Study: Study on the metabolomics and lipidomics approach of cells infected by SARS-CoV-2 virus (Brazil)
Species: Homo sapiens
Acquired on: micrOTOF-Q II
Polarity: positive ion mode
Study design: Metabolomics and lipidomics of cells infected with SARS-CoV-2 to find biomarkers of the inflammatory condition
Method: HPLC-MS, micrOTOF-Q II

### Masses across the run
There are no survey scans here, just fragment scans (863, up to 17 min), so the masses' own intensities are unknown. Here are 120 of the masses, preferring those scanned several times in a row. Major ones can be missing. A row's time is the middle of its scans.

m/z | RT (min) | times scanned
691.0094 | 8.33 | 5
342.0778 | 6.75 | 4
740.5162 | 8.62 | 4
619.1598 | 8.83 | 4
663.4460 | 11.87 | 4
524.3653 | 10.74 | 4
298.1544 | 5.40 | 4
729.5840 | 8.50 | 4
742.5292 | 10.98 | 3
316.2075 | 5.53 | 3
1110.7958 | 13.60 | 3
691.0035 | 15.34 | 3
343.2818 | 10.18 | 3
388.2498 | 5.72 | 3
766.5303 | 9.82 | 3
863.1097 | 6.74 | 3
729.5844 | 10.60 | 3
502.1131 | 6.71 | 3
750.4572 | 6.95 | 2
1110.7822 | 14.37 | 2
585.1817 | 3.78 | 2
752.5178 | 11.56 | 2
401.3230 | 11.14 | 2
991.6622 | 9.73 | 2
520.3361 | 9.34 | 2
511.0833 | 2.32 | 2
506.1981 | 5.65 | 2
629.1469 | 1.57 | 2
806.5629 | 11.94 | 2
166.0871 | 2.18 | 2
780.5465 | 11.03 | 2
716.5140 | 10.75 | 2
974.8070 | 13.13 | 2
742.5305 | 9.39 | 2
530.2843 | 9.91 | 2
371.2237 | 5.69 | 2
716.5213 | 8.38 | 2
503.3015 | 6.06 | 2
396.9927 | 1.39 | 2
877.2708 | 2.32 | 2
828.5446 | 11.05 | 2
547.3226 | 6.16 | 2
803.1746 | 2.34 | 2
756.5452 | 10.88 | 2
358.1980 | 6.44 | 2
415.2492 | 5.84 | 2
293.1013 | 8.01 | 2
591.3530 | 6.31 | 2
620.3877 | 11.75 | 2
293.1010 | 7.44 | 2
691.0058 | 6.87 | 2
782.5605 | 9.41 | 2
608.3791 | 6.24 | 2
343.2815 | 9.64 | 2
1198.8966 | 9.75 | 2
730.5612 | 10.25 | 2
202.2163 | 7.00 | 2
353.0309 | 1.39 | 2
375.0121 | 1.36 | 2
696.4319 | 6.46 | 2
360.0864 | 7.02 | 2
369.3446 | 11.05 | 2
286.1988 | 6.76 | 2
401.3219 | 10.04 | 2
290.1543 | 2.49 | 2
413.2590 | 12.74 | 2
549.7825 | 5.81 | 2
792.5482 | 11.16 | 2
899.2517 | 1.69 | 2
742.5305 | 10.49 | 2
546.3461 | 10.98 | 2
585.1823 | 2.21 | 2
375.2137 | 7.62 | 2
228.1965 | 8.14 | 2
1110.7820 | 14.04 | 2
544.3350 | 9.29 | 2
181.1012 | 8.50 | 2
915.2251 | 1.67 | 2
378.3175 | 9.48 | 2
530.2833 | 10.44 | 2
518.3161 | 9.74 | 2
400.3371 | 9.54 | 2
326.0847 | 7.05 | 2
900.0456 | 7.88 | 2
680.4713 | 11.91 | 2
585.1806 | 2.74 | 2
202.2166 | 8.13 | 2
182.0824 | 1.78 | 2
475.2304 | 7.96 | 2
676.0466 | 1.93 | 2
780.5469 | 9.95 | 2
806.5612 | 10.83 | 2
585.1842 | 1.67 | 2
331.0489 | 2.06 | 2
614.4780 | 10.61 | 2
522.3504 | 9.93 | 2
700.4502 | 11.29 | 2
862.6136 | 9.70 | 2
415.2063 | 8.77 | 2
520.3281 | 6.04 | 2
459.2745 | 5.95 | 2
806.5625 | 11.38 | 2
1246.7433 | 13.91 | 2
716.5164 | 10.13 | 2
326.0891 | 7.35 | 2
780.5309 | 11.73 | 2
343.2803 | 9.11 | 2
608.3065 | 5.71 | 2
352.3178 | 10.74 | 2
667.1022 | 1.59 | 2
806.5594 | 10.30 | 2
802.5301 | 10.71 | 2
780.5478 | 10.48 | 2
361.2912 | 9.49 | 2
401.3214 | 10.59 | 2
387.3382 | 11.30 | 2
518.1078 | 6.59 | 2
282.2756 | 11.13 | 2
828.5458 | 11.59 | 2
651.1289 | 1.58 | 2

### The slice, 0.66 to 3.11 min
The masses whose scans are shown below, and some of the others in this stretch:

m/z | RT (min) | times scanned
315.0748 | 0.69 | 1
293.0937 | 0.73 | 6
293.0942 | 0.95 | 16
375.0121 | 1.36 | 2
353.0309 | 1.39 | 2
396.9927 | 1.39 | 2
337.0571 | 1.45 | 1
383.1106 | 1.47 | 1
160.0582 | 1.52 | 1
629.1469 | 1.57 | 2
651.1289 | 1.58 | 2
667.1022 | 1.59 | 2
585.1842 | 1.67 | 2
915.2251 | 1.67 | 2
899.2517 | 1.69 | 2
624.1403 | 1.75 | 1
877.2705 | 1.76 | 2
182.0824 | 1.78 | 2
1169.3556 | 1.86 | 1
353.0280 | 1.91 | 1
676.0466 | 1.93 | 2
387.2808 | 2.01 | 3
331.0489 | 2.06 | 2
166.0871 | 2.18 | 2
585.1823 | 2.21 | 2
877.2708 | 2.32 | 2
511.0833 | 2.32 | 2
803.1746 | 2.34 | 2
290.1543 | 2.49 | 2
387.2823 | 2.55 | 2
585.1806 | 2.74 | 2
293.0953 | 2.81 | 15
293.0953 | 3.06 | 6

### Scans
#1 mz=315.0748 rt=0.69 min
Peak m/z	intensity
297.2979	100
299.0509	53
Ion formula C10H16N2NaO8+; adduct and structure open. Another ion of the same compound would help confirm this.

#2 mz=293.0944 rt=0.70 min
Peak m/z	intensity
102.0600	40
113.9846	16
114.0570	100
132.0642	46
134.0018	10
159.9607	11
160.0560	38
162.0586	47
Ion formula C10H17N2O8+; adduct and structure open. Some main peaks are unassigned, so the spectrum may be mixed.

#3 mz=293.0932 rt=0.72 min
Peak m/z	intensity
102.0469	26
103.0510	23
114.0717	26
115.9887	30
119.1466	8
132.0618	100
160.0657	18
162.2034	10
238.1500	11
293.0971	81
Tentative composition C10H17N2O8+. A better scan would help confirm this.

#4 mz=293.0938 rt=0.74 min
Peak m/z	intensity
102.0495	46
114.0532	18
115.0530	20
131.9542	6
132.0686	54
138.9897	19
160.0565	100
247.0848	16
Tentative composition C10H17N2O8+. A better scan would help confirm this.

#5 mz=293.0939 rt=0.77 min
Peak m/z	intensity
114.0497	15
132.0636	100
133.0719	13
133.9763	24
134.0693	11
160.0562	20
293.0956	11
[M+H]+ of C10H16N2O8; best candidate, uncertain: EDTA, O=C(O)CN(CCN(CC(=O)O)CC(=O)O)CC(=O)O. Estimated probability 0.69. Likely class: Carboxylic acids and derivatives. A better scan would help confirm this.
Annotated peaks: 293.0956: C10H17N2O8+ precursor | 132.0636: C5H10NO3+
Structure candidates for C10H16N2O8 [M+H]+, most likely first: EDTA, O=C(O)CN(CCN(CC(=O)O)CC(=O)O)CC(=O)O (0.69) | O=CC(O)N(CCN(CC(=O)O)CC(=O)O)CC(=O)O (0.05) | something else (0.26)

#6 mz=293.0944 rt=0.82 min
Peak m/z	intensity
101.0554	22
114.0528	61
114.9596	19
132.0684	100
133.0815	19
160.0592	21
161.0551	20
Likely EDTA, O=C(O)CN(CCN(CC(=O)O)CC(=O)O)CC(=O)O (C10H16N2O8, [M+H]+). Estimated probability 0.87. Likely class: Carboxylic acids and derivatives. A better scan would help confirm this.
Annotated peaks: 161.0551: C5H9N2O4+ | 160.0592: C6H10NO4+ from *CCN(CC(=O)O)CC(=O)O | 132.0684: C8H8N2+•
Structure candidates for C10H16N2O8 [M+H]+, most likely first: EDTA, O=C(O)CN(CCN(CC(=O)O)CC(=O)O)CC(=O)O (0.87) | something else (0.13)

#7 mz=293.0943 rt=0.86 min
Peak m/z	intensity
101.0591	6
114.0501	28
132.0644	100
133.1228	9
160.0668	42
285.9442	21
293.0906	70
Small ions: 132.0644 C5H10NO3+. Formula candidates: C14H17N2O3S+ 0.32. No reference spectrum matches.

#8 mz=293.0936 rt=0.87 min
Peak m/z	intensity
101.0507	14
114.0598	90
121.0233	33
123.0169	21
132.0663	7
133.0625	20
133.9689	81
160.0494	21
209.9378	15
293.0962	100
Ion formula C10H17N2O8+; adduct and structure open. A better scan would help confirm this. Some main peaks are unassigned, so the spectrum may be mixed.

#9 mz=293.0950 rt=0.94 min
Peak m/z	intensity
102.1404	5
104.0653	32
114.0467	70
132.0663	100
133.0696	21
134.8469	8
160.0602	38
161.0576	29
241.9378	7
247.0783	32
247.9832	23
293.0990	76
Ion formula C10H17N2O8+; adduct and structure open.

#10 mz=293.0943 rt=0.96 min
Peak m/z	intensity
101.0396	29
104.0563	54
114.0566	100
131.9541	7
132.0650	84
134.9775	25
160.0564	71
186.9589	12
Ion formula C10H17N2O8+; adduct and structure open. A better scan would help confirm this.

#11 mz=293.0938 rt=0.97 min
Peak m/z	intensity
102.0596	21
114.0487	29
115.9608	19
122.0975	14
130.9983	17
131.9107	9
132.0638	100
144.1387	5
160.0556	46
Tentative composition C10H17N2O8+. A better scan would help confirm this.

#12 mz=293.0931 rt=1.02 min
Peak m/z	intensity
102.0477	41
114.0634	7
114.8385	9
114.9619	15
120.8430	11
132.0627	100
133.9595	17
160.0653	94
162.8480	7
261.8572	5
Tentative composition C14H17N2O3S+.

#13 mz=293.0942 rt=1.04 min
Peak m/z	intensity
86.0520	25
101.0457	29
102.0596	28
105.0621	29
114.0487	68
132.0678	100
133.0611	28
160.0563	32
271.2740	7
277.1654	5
Ion formula C10H17N2O8+; adduct and structure open. A better scan would help confirm this.

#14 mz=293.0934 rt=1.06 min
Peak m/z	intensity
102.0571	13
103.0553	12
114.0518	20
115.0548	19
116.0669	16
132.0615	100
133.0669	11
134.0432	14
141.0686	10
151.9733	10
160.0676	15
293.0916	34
Ion formula C10H17N2O8+; adduct and structure open. A better scan would help confirm this.

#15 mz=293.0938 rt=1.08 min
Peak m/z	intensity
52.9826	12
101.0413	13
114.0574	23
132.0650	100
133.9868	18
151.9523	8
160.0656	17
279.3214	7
[M+H]+ of C10H16N2O8; best candidate, uncertain: EDTA, O=C(O)CN(CCN(CC(=O)O)CC(=O)O)CC(=O)O. A better scan would help confirm this. Estimated probability 0.68.
Annotated peaks: 132.0650: C5H10NO3+
Structure candidates for C10H16N2O8 [M+H]+, most likely first: EDTA, O=C(O)CN(CCN(CC(=O)O)CC(=O)O)CC(=O)O (0.68) | something else (0.32)

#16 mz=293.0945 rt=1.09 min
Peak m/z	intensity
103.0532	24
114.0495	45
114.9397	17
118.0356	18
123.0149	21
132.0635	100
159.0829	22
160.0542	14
Ion formula C10H17N2O8+; adduct and structure open.

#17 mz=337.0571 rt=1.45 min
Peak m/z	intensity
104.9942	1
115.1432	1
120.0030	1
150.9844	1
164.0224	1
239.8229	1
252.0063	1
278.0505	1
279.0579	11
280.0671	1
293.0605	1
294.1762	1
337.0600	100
Formula candidates: C10H20NaO7P2+ 0.17. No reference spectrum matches.

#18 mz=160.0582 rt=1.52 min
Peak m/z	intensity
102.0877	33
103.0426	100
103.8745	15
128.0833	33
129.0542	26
Tentative composition C6H10NO4+. A better scan would help confirm this. Some main peaks are unassigned, so the spectrum may be mixed.

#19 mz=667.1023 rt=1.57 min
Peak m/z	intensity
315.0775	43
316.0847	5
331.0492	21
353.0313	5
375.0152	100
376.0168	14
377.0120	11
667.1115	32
Formula candidates: C35H23O14+ 0.21. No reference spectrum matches.

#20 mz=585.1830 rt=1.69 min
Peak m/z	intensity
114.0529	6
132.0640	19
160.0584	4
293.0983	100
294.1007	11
Ion formula C20H33N4O16+; adduct and structure open. Estimated probability 0.98. Likely class: Carboxylic acids and derivatives.
Annotated peaks: 132.0640: C5H10NO3+

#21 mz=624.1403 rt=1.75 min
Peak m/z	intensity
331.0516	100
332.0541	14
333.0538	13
Formula candidates: C25H32NNaO14P+ 0.10. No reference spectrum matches.

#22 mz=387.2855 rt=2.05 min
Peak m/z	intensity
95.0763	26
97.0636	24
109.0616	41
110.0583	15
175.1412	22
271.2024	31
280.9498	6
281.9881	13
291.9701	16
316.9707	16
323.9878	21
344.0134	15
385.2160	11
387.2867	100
Tentative composition C25H39O3+. Some main peaks are unassigned, so the spectrum may be mixed.

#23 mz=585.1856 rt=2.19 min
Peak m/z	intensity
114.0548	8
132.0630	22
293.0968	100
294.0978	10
Ion formula C20H33N4O16+; adduct and structure open. Estimated probability 0.98. Likely class: Carboxylic acids and derivatives.
Annotated peaks: 293.0968: C10H17N2O8+ | 114.0548: C5H8NO2+

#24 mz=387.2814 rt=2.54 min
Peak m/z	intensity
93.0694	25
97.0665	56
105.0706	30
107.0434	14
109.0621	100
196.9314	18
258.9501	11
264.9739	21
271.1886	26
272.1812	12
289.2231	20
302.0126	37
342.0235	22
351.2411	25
Small ions: 105.0706 C8H9+, 93.0694 C7H9+. No formula scored well. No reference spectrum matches.

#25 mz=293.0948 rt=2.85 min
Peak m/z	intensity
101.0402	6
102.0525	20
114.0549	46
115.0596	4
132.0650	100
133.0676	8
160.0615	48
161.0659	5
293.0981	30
Likely EDTA, O=C(O)CN(CCN(CC(=O)O)CC(=O)O)CC(=O)O (C10H16N2O8, [M+H]+). Estimated probability 0.89.
Annotated peaks: 293.0981: C10H17N2O8+ precursor | 160.0615: C9H8N2O+• | 132.0650: C5H10NO3+ | 114.0549: C5H8NO2+
Structure candidates for C10H16N2O8 [M+H]+, most likely first: EDTA, O=C(O)CN(CCN(CC(=O)O)CC(=O)O)CC(=O)O (0.89) | something else (0.11)

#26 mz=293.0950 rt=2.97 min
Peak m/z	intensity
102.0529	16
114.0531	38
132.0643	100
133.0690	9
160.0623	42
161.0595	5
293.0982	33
Likely EDTA, O=C(O)CN(CCN(CC(=O)O)CC(=O)O)CC(=O)O (C10H16N2O8, [M+H]+). Estimated probability 0.88. Likely class: Carboxylic acids and derivatives. A better scan would help confirm this.
Annotated peaks: 293.0982: C10H17N2O8+ precursor | 160.0623: C9H8N2O+• | 132.0643: C5H10NO3+
Structure candidates for C10H16N2O8 [M+H]+, most likely first: EDTA, O=C(O)CN(CCN(CC(=O)O)CC(=O)O)CC(=O)O (0.88) | something else (0.12)

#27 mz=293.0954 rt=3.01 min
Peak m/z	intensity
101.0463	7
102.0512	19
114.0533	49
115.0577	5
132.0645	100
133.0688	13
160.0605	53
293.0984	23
Likely EDTA, O=C(O)CN(CCN(CC(=O)O)CC(=O)O)CC(=O)O (C10H16N2O8, [M+H]+). Estimated probability 0.88. Likely class: Carboxylic acids and derivatives.
Annotated peaks: 293.0984: C10H17N2O8+ precursor | 160.0605: C6H10NO4+ from *CCN(CC(=O)O)CC(=O)O | 132.0645: C5H10NO3+ | 114.0533: C5H8NO2+
Structure candidates for C10H16N2O8 [M+H]+, most likely first: EDTA, O=C(O)CN(CCN(CC(=O)O)CC(=O)O)CC(=O)O (0.88) | something else (0.12)

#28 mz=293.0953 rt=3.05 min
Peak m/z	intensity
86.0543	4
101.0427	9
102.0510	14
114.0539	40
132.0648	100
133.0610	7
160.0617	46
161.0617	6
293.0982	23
Likely EDTA, O=C(O)CN(CCN(CC(=O)O)CC(=O)O)CC(=O)O (C10H16N2O8, [M+H]+). Estimated probability 0.89. Likely class: Carboxylic acids and derivatives.
Annotated peaks: 293.0982: C10H17N2O8+ precursor | 160.0617: C9H8N2O+• | 133.0610: C4H9N2O3+ | 132.0648: C5H10NO3+ | 114.0539: C5H8NO2+
Structure candidates for C10H16N2O8 [M+H]+, most likely first: EDTA, O=C(O)CN(CCN(CC(=O)O)CC(=O)O)CC(=O)O (0.89) | something else (0.11)

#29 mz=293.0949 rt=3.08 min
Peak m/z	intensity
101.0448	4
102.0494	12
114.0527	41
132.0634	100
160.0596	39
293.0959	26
Ion formula C10H17N2O8+; adduct and structure open. A better scan would help confirm this.

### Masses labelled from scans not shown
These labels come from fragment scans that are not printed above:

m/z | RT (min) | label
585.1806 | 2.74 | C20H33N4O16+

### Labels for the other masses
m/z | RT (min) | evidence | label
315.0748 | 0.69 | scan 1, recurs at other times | probably C10H16N2NaO8+ (perhaps background, or a peak's tail)
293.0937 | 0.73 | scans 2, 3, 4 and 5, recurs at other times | tentatively EDTA, C10H16N2O8 [M+H]+, usually a lab contaminant (perhaps background, or a peak's tail)
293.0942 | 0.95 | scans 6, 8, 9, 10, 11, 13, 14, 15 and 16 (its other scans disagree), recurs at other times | likely EDTA, C10H16N2O8 [M+H]+, usually a lab contaminant (perhaps background, or a peak's tail)
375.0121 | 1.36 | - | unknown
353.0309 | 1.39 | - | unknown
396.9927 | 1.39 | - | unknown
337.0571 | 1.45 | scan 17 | unknown
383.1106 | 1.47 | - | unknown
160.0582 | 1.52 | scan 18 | tentatively C6H10NO4+ (the spectrum may be mixed)
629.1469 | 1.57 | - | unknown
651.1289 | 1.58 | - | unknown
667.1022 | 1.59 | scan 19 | unknown
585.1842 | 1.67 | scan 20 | C20H33N4O16+
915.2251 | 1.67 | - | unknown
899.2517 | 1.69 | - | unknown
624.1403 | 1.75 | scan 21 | unknown
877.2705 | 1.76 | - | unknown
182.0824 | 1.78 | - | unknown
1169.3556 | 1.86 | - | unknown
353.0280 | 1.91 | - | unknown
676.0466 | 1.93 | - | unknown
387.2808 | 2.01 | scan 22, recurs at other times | tentatively C25H39O3+ (the spectrum may be mixed) (perhaps background, or a peak's tail)
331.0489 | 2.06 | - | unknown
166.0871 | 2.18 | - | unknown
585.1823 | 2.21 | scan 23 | C20H33N4O16+
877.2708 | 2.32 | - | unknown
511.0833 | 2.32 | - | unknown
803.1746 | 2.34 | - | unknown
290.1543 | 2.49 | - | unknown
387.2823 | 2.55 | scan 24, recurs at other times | unknown (perhaps background, or a peak's tail)
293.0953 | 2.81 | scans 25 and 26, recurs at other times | likely EDTA, C10H16N2O8 [M+H]+, usually a lab contaminant (perhaps background, or a peak's tail)
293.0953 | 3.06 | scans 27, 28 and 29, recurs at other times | likely EDTA, C10H16N2O8 [M+H]+, usually a lab contaminant (perhaps background, or a peak's tail)